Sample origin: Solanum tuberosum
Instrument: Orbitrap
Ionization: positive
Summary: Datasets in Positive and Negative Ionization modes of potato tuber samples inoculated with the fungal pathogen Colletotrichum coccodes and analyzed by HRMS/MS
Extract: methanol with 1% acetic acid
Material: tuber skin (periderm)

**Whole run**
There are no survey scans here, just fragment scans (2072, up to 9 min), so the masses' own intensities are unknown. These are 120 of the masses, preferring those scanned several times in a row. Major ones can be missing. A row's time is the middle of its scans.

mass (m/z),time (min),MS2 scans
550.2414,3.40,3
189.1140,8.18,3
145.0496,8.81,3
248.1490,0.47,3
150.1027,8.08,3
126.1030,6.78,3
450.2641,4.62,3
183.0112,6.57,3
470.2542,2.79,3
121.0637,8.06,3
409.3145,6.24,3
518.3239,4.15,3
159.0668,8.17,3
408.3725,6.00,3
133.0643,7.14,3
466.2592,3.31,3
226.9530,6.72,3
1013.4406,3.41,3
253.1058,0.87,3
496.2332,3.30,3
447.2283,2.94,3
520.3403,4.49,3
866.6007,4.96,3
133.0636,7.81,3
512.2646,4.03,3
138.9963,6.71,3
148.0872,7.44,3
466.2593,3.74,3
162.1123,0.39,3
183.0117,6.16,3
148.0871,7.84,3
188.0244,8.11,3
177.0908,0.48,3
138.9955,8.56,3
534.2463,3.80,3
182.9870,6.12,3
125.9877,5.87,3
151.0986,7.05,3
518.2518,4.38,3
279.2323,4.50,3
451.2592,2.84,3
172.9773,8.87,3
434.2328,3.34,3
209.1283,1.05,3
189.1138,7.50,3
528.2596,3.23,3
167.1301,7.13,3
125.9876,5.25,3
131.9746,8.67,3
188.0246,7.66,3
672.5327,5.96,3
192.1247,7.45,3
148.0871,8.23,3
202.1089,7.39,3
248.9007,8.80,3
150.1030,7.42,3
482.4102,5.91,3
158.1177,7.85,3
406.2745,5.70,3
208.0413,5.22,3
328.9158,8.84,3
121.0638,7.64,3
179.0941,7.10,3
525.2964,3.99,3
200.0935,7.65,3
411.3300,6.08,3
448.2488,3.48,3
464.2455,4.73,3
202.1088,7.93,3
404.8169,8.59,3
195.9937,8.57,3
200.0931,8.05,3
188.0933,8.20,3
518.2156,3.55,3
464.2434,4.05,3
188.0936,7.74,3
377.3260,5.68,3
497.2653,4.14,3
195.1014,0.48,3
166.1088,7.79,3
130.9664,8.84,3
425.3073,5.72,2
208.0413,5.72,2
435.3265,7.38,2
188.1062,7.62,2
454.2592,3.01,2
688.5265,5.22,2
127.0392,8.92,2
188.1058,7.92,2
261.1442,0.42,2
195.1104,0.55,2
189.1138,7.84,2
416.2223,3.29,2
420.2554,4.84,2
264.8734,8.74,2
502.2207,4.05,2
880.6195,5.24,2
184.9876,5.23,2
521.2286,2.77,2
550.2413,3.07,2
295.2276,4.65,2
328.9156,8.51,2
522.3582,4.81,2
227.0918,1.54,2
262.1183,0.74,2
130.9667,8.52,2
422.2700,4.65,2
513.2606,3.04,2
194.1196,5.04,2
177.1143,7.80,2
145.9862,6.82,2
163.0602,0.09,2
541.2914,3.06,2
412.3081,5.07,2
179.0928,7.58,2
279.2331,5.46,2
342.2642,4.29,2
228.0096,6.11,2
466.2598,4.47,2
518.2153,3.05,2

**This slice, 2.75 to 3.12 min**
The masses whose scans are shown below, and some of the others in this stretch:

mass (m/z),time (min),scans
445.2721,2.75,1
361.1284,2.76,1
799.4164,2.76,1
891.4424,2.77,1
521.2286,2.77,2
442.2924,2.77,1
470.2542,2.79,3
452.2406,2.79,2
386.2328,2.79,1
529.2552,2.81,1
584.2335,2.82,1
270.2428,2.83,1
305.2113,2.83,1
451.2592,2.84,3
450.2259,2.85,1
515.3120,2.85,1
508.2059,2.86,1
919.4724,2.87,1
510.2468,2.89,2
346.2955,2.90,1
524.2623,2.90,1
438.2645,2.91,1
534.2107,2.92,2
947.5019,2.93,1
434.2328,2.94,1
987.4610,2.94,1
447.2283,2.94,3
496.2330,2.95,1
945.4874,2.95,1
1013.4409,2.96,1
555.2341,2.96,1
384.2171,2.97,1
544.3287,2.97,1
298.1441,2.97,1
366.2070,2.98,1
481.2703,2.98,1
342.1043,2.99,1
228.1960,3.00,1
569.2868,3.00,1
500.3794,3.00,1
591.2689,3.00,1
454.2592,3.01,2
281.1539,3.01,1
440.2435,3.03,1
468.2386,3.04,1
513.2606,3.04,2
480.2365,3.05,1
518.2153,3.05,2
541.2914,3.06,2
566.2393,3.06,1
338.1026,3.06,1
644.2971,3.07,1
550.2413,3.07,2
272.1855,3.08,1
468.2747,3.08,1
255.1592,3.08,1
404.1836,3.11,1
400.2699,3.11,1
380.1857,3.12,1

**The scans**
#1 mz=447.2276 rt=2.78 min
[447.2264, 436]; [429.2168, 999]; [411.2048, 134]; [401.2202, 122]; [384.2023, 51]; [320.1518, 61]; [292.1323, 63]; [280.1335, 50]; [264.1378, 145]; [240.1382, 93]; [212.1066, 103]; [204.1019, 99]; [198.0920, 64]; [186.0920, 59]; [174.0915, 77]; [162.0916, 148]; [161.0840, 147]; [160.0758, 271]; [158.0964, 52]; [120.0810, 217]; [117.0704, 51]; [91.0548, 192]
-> Ion C27H31N2O4+, likely [M+H]+ of C27H30N2O4; structure open.
Peak assignments:
  91.0548 C7H7+
  117.0704 C9H9+
  120.0810 C8H10N+
  158.0964 C11H12N+
  160.0758 C10H10NO+
  161.0840 C10H11NO+•
  162.0916 C10H12NO+
  174.0915 C11H12NO+
  186.0920 C12H12NO+
  198.0920 C13H12NO+
  204.1019 C12H14NO2+
  212.1066 C14H14NO+
  240.1382 C16H18NO+
  264.1378 C18H18NO+
  280.1335 C18H18NO2+
  292.1323 C19H18NO2+
  411.2048 C27H27N2O2+
  429.2168 C27H29N2O3+
  447.2264 precursor

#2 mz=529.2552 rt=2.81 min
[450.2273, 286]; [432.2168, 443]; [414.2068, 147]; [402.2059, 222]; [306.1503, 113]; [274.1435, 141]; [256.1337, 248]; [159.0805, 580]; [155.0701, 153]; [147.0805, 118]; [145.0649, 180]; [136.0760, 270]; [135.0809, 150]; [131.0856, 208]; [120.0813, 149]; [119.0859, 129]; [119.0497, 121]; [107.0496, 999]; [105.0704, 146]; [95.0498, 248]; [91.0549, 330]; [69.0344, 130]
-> [M+NH4]+ of C28H33NO8; a weak lead is Scoparasin C, CC1CC=CC2C3OC3(C)C(C)C3C(Cc4ccc(O)cc4)NC(=O)C23OC(=O)OC=CC(C)(O)C1=O or something close to it.
Peak assignments:
  69.0344 C4H5O+
  91.0549 C7H7+
  95.0498 C6H7O+
  105.0704 C8H9+
  107.0496 C7H7O+
  119.0497 C8H7O+
  119.0859 C9H11+
  120.0813 C8H10N+
  131.0856 C10H11+
  135.0809 C9H11O+
  136.0760 C8H10NO+
  145.0649 C10H9O+
  147.0805 C10H11O+
  155.0701 C8H11O3+
  159.0805 C11H11O+
  256.1337 C16H18NO2+
  274.1435 C16H20NO3+
  306.1503 C20H20NO2+
  402.2059 C26H28NO3+
  414.2068 C27H28NO3+
  432.2168 C27H30NO4+
  450.2273 C27H32NO5+

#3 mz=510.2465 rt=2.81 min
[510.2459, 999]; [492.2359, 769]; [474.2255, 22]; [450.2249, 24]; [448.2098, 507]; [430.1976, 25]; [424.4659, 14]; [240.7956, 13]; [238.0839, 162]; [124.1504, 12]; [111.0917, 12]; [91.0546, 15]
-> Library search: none. Candidate ion formulas, none certain: C27H37NNaO7+, score 0.85; C24H36N3O9+, score 0.10. Top candidate: [M+Na]+ of C27H37NO7. If C27H37NNaO7+: fragments: 492.2359 C27H35NNaO6+, 238.0839 C13H13NNaO2+. Mass differences fit H2O to 492.2359.

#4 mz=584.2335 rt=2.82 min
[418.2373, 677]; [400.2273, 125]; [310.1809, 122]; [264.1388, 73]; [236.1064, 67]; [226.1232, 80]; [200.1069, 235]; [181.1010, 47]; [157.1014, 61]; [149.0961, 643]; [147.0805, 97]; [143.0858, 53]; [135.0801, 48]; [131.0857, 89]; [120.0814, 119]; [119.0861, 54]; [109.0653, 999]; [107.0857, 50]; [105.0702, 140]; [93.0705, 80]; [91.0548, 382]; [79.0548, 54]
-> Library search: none. Candidate ion formulas, none certain: C27H38NO13+, score 0.33. Small ions: 157.1014 C12H13+, 143.0858 C11H11+, 131.0857 C10H11+, 120.0814 C8H10N+, 119.0861 C9H11+, 107.0857 C8H11+, 105.0702 C8H9+, 93.0705 C7H9+, 91.0548 C7H7+, 79.0548 C6H7+. Often a marker: 91.0548 (benzyl or tropylium); isomers are possible.

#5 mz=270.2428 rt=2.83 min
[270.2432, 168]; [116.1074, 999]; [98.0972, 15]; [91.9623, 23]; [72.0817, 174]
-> Ion C16H32NO2+, likely [M+H]+ of C16H31NO2; structure open.
Peak assignments:
  72.0817 C4H10N+
  116.1074 C6H14NO+
  270.2432 precursor

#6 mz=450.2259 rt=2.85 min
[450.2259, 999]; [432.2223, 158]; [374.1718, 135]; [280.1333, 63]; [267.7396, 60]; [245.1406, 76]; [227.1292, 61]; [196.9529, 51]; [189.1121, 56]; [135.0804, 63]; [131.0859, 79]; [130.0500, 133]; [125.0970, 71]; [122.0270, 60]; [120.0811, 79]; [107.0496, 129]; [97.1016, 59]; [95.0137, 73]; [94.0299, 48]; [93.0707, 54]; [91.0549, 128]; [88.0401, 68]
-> Ion formula probably C25H33NNaO5+. This ion alone may not settle the call.
Peak assignments:
  88.0401 C3H6NO2+
  91.0549 C7H7+
  93.0707 C7H9+
  94.0299 C5H4NO+
  95.0137 C5H3O2+
  97.1016 C7H13+
  107.0496 C7H7O+
  120.0811 C8H10N+
  125.0970 C8H13O+
  130.0500 C5H8NO3+
  131.0859 C10H11+
  135.0804 C9H11O+
  189.1121 C9H17O4+
  227.1292 C12H19O4+
  245.1406 C12H21O5+
  374.1718 C22H25NNaO3+
  450.2259 precursor

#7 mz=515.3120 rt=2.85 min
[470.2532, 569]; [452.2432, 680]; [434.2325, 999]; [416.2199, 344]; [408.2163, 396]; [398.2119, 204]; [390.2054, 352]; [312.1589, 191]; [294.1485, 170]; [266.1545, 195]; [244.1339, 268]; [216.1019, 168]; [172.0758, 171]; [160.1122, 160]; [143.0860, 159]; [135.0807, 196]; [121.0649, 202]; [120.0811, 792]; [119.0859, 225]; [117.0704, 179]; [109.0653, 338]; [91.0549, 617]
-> Ion C29H43N2O6+, likely [M+NH4]+ of C29H39NO6; structure open.
Peak assignments:
  91.0549 C7H7+
  109.0653 C7H9O+
  117.0704 C9H9+
  119.0859 C9H11+
  120.0811 C8H10N+
  121.0649 C8H9O+
  135.0807 C9H11O+
  143.0860 C11H11+
  160.1122 C11H14N+
  172.0758 C11H10NO+
  216.1019 C13H14NO2+
  244.1339 C15H18NO2+
  266.1545 C18H20NO+
  294.1485 C19H20NO2+
  312.1589 C19H22NO3+
  390.2054 C22H30O6+•
  398.2119 C27H28NO2+
  416.2199 C24H32O6+•
  434.2325 C27H32NO4+
  452.2432 C27H34NO5+
  470.2532 C27H36NO6+

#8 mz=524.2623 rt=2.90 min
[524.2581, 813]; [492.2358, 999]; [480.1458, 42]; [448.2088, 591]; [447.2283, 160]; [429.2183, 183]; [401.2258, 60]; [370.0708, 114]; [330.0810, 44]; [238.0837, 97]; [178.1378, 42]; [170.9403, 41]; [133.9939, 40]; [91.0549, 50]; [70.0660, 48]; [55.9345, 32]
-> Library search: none. No formula scored well. Mass differences fit CH4O to 492.2358. Small ions: 91.0549 C7H7+.

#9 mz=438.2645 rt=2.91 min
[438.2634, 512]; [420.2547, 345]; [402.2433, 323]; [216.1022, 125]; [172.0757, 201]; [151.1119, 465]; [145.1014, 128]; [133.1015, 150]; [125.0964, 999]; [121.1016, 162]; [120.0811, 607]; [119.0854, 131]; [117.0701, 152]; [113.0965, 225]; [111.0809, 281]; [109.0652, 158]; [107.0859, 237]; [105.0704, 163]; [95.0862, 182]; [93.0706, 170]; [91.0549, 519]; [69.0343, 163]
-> Ion formula probably C27H36NO4+.
Peak assignments:
  69.0343 C4H5O+
  91.0549 C7H7+
  93.0706 C7H9+
  95.0862 C7H11+
  105.0704 C8H9+
  107.0859 C8H11+
  109.0652 C7H9O+
  111.0809 C7H11O+
  113.0965 C7H13O+
  117.0701 C9H9+
  119.0854 C9H11+
  120.0811 C8H10N+
  121.1016 C9H13+
  125.0964 C8H13O+
  133.1015 C10H13+
  145.1014 C11H13+
  151.1119 C10H15O+
  172.0757 C11H10NO+
  216.1022 C13H14NO2+
  402.2433 C27H32NO2+
  420.2547 C27H34NO3+
  438.2634 precursor
Structure candidates for C27H35NO4 [M+H]+, most likely first:
  CC12CCC3C(CCC4CC(O)CCC43C)C1CC(C1(O)C(=O)Nc3ccccc31)C2=O, p=38%
  none of these, p=62%

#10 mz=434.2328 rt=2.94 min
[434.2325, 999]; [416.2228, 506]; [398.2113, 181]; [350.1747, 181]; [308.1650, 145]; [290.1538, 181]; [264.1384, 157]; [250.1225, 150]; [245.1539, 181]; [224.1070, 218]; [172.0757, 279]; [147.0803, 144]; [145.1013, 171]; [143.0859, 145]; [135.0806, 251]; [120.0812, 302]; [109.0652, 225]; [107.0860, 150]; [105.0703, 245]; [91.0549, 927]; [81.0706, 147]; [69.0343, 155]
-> Ion formula C27H32NO4+; adduct and structure open.
Peak assignments:
  69.0343 C4H5O+
  81.0706 C6H9+
  91.0549 C7H7+
  105.0703 C8H9+
  107.0860 C8H11+
  109.0652 C7H9O+
  120.0812 C8H10N+
  135.0806 C9H11O+
  143.0859 C11H11+
  145.1013 C11H13+
  147.0803 C10H11O+
  172.0757 C11H10NO+
  224.1070 C15H14NO+
  245.1539 C16H21O2+
  250.1225 C17H16NO+
  264.1384 C18H18NO+
  290.1538 C20H20NO+
  308.1650 C20H22NO2+
  350.1747 C22H24NO3+
  398.2113 C27H28NO2+
  416.2228 C27H30NO3+
  434.2325 precursor

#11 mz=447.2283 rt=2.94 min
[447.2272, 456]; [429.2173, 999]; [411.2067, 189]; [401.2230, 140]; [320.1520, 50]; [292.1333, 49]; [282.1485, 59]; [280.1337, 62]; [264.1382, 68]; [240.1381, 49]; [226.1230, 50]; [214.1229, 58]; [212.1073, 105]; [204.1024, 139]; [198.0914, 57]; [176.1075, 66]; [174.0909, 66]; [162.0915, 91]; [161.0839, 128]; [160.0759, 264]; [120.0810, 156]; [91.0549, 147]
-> Ion C27H31N2O4+, likely [M+H]+ of C27H30N2O4; structure open.
Peak assignments:
  91.0549 C7H7+
  120.0810 C8H10N+
  160.0759 C10H10NO+
  161.0839 C10H11NO+•
  162.0915 C10H12NO+
  174.0909 C11H12NO+
  176.1075 C11H14NO+
  198.0914 C13H12NO+
  204.1024 C12H14NO2+
  212.1073 C14H14NO+
  214.1229 C14H16NO+
  226.1230 C15H16NO+
  240.1381 C16H18NO+
  264.1382 C18H18NO+
  280.1337 C18H18NO2+
  282.1485 C18H20NO2+
  292.1333 C19H18NO2+
  401.2230 C26H29N2O2+
  411.2067 C27H27N2O2+
  429.2173 C27H29N2O3+
  447.2272 precursor

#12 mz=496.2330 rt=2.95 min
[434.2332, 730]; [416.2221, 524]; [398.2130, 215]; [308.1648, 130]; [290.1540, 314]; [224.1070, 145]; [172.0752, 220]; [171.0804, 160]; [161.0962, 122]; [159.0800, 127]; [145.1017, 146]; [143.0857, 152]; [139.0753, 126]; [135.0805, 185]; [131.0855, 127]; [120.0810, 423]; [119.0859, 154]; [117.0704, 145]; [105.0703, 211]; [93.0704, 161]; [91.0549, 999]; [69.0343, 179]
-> C28H33NO7, [M+H]+: Cytochalasine or an isomer (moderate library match). CC1CC=CC2C3OC3(C)C(C)C3C(Cc4ccccc4)N=C(O)C23OC(=O)OC=CC(C)(O)C1=O.
Peak assignments:
  91.0549 C7H7+
  93.0704 C7H9+
  105.0703 C8H9+
  117.0704 C9H9+
  119.0859 C9H11+
  120.0810 C8H10N+
  131.0855 C10H11+
  135.0805 C9H11O+
  143.0857 C11H11+
  145.1017 C11H13+
  159.0800 C11H11O+
  161.0962 C11H13O+
  172.0752 C11H10NO+
  290.1540 C20H20NO+
  308.1648 C20H22NO2+
  398.2130 C27H28NO2+
  416.2221 C27H30NO3+
  434.2332 C27H32NO4+

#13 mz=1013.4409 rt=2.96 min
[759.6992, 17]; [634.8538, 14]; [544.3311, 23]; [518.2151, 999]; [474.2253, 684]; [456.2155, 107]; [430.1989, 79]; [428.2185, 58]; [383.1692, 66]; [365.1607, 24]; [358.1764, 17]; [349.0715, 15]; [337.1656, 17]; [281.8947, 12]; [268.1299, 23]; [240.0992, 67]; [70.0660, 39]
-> Comes out with scan 12, and together they fit one molecule, C28H33NO7, as [M+H]+ there and [2M+Na]+ here. That would make the ion C56H66N2NaO14+.
Peak assignments:
  240.0992 C13H15NNaO2+
  430.1989 C25H29NNaO4+

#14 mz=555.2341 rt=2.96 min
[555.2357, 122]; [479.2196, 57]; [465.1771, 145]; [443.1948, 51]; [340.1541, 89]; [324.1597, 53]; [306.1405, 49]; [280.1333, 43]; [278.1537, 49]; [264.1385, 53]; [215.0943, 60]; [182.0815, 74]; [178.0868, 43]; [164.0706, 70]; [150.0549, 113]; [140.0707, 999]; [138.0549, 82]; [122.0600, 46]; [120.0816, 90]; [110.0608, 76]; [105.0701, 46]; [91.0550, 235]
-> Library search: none. No formula scored well. Small ions: 120.0816 C8H10N+, 91.0550 C7H7+. Often a marker: 91.0550 (benzyl or tropylium); isomers are possible.

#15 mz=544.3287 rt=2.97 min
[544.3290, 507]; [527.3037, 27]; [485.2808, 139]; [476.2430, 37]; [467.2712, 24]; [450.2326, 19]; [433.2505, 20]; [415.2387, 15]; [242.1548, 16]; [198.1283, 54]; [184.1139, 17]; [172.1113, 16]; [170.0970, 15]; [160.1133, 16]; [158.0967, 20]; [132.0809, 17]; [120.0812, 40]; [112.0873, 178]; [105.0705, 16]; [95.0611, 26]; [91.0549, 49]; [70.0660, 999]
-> Ion formula probably C32H42N5O3+.
Peak assignments:
  70.0660 C4H8N+
  91.0549 C7H7+
  112.0873 C5H10N3+
  120.0812 C8H10N+
  198.1283 C14H16N+
  485.2808 C31H37N2O3+
  544.3290 precursor

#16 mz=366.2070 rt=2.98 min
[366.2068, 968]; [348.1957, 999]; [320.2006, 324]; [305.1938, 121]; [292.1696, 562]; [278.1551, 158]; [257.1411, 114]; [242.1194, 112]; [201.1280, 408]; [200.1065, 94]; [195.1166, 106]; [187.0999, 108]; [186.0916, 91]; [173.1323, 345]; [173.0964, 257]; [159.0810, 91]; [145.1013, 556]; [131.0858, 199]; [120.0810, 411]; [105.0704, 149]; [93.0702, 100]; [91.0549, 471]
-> Ion formula C23H28NO3+; adduct and structure open.
Peak assignments:
  91.0549 C7H7+
  93.0702 C7H9+
  105.0704 C8H9+
  120.0810 C8H10N+
  131.0858 C10H11+
  145.1013 C11H13+
  159.0810 C11H11O+
  173.0964 C12H13O+
  173.1323 C13H17+
  186.0916 C12H12NO+
  187.0999 C12H13NO+•
  195.1166 C15H15+
  200.1065 C13H14NO+
  201.1280 C14H17O+
  242.1194 C15H16NO2+
  257.1411 C16H19NO2+•
  278.1551 C19H20NO+
  292.1696 C20H22NO+
  320.2006 C22H26NO+
  348.1957 C23H26NO2+
  366.2068 precursor

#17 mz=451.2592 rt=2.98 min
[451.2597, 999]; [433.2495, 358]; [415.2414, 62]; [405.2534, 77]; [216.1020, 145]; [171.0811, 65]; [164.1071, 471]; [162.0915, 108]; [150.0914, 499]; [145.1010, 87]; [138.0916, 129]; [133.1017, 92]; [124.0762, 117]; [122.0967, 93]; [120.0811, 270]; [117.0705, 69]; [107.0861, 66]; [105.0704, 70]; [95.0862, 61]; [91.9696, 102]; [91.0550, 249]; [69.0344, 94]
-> Ion formula C27H35N2O4+; adduct and structure open.
Peak assignments:
  69.0344 C4H5O+
  91.0550 C7H7+
  95.0862 C7H11+
  105.0704 C8H9+
  107.0861 C8H11+
  117.0705 C9H9+
  120.0811 C8H10N+
  122.0967 C8H12N+
  124.0762 C7H10NO+
  133.1017 C10H13+
  138.0916 C8H12NO+
  145.1010 C11H13+
  150.0914 C9H12NO+
  162.0915 C10H12NO+
  164.1071 C10H14NO+
  171.0811 C12H11O+
  216.1020 C13H14NO2+
  405.2534 C26H33N2O2+
  415.2414 C27H31N2O2+
  433.2495 C27H33N2O3+
  451.2597 precursor

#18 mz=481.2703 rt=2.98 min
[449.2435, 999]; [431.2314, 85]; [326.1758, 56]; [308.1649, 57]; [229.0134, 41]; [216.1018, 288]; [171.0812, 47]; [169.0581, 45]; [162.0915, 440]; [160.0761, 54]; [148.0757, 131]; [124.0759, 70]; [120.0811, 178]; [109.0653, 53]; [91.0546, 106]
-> Ion C28H37N2O5+, likely [M+H]+ of C28H36N2O5; structure open.
Peak assignments:
  91.0546 C7H7+
  109.0653 C7H9O+
  120.0811 C8H10N+
  124.0759 C7H10NO+
  148.0757 C9H10NO+
  160.0761 C10H10NO+
  162.0915 C10H12NO+
  171.0812 C12H11O+
  216.1018 C13H14NO2+
  308.1649 C20H22NO2+
  326.1758 C20H24NO3+
  431.2314 C27H31N2O3+
  449.2435 C27H33N2O4+

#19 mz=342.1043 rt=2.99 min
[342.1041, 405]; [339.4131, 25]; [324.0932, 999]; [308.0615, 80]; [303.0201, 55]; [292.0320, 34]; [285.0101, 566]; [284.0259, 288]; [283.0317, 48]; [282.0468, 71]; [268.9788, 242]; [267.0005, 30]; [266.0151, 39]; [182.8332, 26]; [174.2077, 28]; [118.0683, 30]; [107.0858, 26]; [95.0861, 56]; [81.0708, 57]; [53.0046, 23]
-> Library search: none. No formula scored well. Mass differences fit H2O to 324.0932. Small ions: 95.0861 C7H11+, 81.0708 C6H9+.

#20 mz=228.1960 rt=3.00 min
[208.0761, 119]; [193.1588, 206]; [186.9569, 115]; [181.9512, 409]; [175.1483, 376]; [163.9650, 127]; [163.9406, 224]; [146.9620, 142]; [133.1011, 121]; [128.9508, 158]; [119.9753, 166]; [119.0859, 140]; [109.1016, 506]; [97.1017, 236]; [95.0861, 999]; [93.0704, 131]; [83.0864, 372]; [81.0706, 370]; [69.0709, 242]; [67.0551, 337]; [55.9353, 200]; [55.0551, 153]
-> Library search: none. No formula scored well. Mass differences fit H2O + NH3 to 193.1588. Small ions: 109.1016 C8H13+, 97.1017 C7H13+, 95.0861 C7H11+, 83.0864 C6H11+, 81.0706 C6H9+, 69.0709 C5H9+, 67.0551 C5H7+, 55.0551 C4H7+.

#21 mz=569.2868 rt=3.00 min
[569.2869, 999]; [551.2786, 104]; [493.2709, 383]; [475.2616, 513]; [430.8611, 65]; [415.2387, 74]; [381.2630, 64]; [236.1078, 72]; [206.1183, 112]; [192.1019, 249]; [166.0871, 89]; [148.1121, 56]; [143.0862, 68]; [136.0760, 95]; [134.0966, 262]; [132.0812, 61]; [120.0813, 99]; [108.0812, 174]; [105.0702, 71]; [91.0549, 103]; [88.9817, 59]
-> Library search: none. Candidate ion formulas, none certain: C31H41N2O8+, score 0.31. Mass differences fit H2O to 551.2786. Small ions: 148.1121 C10H14N+, 143.0862 C11H11+, 134.0966 C9H12N+, 132.0812 C9H10N+, 120.0813 C8H10N+, 108.0812 C7H10N+, 105.0702 C8H9+, 91.0549 C7H7+. Often a marker: 120.0813 (phenylalanine immonium), 91.0549 (benzyl or tropylium); isomers are possible.

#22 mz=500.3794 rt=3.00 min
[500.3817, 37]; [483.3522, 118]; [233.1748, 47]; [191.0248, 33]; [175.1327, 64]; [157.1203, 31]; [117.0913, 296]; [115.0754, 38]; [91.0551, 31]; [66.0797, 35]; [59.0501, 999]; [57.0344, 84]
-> Likely PPG (8), CC(O)COC(C)COC(C)COC(C)COC(C)COC(C)COC(C)COC(C)CO (C24H50O9, [M+NH4]+).
Peak assignments:
  57.0344 C3H5O+
  59.0501 C3H7O+
  117.0913 C6H13O2+
  175.1327 C9H19O3+
  233.1748 C12H25O4+
  483.3522 C24H51O9+
  500.3817 precursor
Structure candidates for C24H50O9 [M+NH4]+, most likely first:
  PPG (8), CC(O)COC(C)COC(C)COC(C)COC(C)COC(C)COC(C)COC(C)CO, p=71%
  CC(O)COC(C)COC(C)COC(C)COCC(C)OCC(C)OCC(C)OCC(C)O, p=6%
  none of these, p=23%

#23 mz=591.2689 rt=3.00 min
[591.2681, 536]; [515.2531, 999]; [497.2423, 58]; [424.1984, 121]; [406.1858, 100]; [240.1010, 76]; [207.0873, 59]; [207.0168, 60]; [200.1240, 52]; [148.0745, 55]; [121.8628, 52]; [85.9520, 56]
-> Ion formula C31H40N2NaO8+; adduct and structure open. This ion alone may not settle the call.
Peak assignments:
  148.0745 C7H11NNaO+
  207.0873 C8H15O6+
  591.2681 precursor

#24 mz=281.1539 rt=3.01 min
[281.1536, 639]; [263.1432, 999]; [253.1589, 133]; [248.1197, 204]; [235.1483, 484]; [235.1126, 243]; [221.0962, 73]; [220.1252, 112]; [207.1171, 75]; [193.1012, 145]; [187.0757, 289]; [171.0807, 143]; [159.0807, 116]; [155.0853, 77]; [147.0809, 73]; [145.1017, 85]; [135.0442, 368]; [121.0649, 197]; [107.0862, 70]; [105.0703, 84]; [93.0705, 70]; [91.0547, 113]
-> Ion formula C19H21O2+; adduct and structure open.
Peak assignments:
  91.0547 C7H7+
  93.0705 C7H9+
  105.0703 C8H9+
  107.0862 C8H11+
  121.0649 C8H9O+
  135.0442 C8H7O2+
  145.1017 C11H13+
  147.0809 C10H11O+
  155.0853 C12H11+
  159.0807 C11H11O+
  171.0807 C12H11O+
  187.0757 C12H11O2+
  193.1012 C15H13+
  207.1171 C16H15+
  220.1252 C17H16+•
  221.0962 C16H13O+
  235.1126 C17H15O+
  235.1483 C18H19+
  248.1197 C18H16O+•
  253.1589 C18H21O+
  263.1432 C19H19O+
  281.1536 precursor

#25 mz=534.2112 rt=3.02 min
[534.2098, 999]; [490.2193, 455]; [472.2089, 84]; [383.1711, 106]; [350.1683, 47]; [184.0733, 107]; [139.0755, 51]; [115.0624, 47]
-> Ion C28H33NNaO8+, likely [M+Na]+ of C28H33NO8; structure open. A better scan would help confirm this.
Peak assignments:
  139.0755 C8H11O2+
  472.2089 C27H31NNaO5+
  490.2193 C27H33NNaO6+
  534.2098 precursor
Structure candidates for C28H33NO8 [M+Na]+, most likely first:
  Scoparasin C, CC1CC=CC2C3OC3(C)C(C)C3C(Cc4ccc(O)cc4)NC(=O)C23OC(=O)OC=CC(C)(O)C1=O, p=15%
  none of these, p=85%

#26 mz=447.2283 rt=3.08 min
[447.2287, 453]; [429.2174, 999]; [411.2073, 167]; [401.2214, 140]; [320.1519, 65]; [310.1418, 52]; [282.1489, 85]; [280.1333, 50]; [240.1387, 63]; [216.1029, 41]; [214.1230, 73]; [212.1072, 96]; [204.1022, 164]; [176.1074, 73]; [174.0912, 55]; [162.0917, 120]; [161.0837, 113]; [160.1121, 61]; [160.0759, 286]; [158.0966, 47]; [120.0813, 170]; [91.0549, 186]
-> Ion C27H31N2O4+, likely [M+H]+ of C27H30N2O4; structure open.
Peak assignments:
  91.0549 C7H7+
  120.0813 C8H10N+
  158.0966 C11H12N+
  160.0759 C10H10NO+
  160.1121 C11H14N+
  161.0837 C10H11NO+•
  162.0917 C10H12NO+
  174.0912 C11H12NO+
  176.1074 C11H14NO+
  204.1022 C12H14NO2+
  212.1072 C14H14NO+
  214.1230 C14H16NO+
  216.1029 C13H14NO2+
  240.1387 C16H18NO+
  280.1333 C18H18NO2+
  282.1489 C18H20NO2+
  401.2214 C26H29N2O2+
  411.2073 C27H27N2O2+
  429.2174 C27H29N2O3+
  447.2287 precursor

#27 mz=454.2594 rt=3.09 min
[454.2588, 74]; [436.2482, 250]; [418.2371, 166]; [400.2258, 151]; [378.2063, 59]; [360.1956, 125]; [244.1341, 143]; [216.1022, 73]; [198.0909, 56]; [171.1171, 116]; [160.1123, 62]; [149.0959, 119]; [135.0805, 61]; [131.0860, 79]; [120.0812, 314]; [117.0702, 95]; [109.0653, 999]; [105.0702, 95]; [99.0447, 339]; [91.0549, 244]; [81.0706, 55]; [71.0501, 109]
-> Ion formula C27H36NO5+; adduct and structure open.
Peak assignments:
  71.0501 C4H7O+
  81.0706 C6H9+
  91.0549 C7H7+
  99.0447 C5H7O2+
  105.0702 C8H9+
  109.0653 C7H9O+
  117.0702 C9H9+
  120.0812 C8H10N+
  131.0860 C10H11+
  135.0805 C9H11O+
  149.0959 C10H13O+
  160.1123 C11H14N+
  171.1171 C13H15+
  198.0909 C13H12NO+
  216.1022 C13H14NO2+
  244.1341 C15H18NO2+
  360.1956 C24H26NO2+
  378.2063 C24H28NO3+
  418.2371 C27H32NO3+
  436.2482 C27H34NO4+
  454.2588 precursor

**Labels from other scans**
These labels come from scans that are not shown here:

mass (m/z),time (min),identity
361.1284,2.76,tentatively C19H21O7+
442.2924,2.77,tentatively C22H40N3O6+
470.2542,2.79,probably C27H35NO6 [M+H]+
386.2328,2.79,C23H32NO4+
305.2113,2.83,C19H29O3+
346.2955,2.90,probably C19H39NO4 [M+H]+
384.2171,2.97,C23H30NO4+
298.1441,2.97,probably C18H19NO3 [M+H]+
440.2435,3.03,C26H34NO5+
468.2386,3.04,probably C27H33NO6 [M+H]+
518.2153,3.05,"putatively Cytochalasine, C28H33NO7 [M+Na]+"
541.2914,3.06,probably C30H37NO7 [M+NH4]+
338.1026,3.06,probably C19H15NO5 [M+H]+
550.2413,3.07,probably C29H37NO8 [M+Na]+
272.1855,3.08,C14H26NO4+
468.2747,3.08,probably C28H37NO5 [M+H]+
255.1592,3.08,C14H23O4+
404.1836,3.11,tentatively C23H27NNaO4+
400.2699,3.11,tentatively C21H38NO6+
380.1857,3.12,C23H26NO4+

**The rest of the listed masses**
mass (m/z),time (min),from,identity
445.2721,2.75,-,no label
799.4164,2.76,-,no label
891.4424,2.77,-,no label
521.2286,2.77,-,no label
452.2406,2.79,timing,probably [M+H-H2O]+ of the molecule that gives 470.2542 (C27H35NO6)
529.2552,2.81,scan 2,"tentatively Scoparasin C or an isomer, C28H33NO8 [M+NH4]+"
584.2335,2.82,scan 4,no label
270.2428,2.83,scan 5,probably C16H31NO2 [M+H]+
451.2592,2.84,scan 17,C27H35N2O4+
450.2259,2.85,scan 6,tentatively C25H33NNaO5+
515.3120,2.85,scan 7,probably C29H39NO6 [M+NH4]+
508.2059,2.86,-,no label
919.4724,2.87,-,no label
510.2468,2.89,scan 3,no label
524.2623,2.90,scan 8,no label
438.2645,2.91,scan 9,tentatively C27H36NO4+
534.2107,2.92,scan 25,probably C28H33NO8 [M+Na]+
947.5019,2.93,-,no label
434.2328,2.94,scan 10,C27H32NO4+
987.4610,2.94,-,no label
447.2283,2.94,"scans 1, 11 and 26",probably C27H30N2O4 [M+H]+
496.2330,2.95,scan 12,"tentatively Cytochalasine or an isomer, C28H33NO7 [M+H]+"
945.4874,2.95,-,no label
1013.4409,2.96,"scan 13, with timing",probably [2M+Na]+ of the molecule that gives 496.2330 (tentatively Cytochalasine or an isomer)
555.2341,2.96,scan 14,no label
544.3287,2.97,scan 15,tentatively C32H42N5O3+
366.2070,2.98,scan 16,C23H28NO3+
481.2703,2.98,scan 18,probably C28H36N2O5 [M+H]+
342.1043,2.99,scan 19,no label
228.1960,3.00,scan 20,no label
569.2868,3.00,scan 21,no label
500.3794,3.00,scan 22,"likely PPG (8), C24H50O9 [M+NH4]+, usually a lab contaminant"
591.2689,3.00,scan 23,probably C31H40N2NaO8+
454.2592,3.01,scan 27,C27H36NO5+
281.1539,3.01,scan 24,C19H21O2+
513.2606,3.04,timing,probably [M+NH4]+ of the molecule that gives 518.2153 (putatively Cytochalasine)
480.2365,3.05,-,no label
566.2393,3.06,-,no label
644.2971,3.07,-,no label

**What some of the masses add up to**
- At 2.79 min, 2 masses probably come from one molecule, C27H35NO6: 470.2542 [M+H]+ and 452.2406 [M+H-H2O]+.
- At 2.95 min, 2 masses probably come from one molecule, tentatively Cytochalasine or an isomer (C28H33NO7): 496.2330 [M+H]+ and 1013.4409 [2M+Na]+.
- At 3.05 min, 2 masses probably come from one molecule, putatively Cytochalasine (C28H33NO7): 518.2153 [M+Na]+ and 513.2606 [M+NH4]+.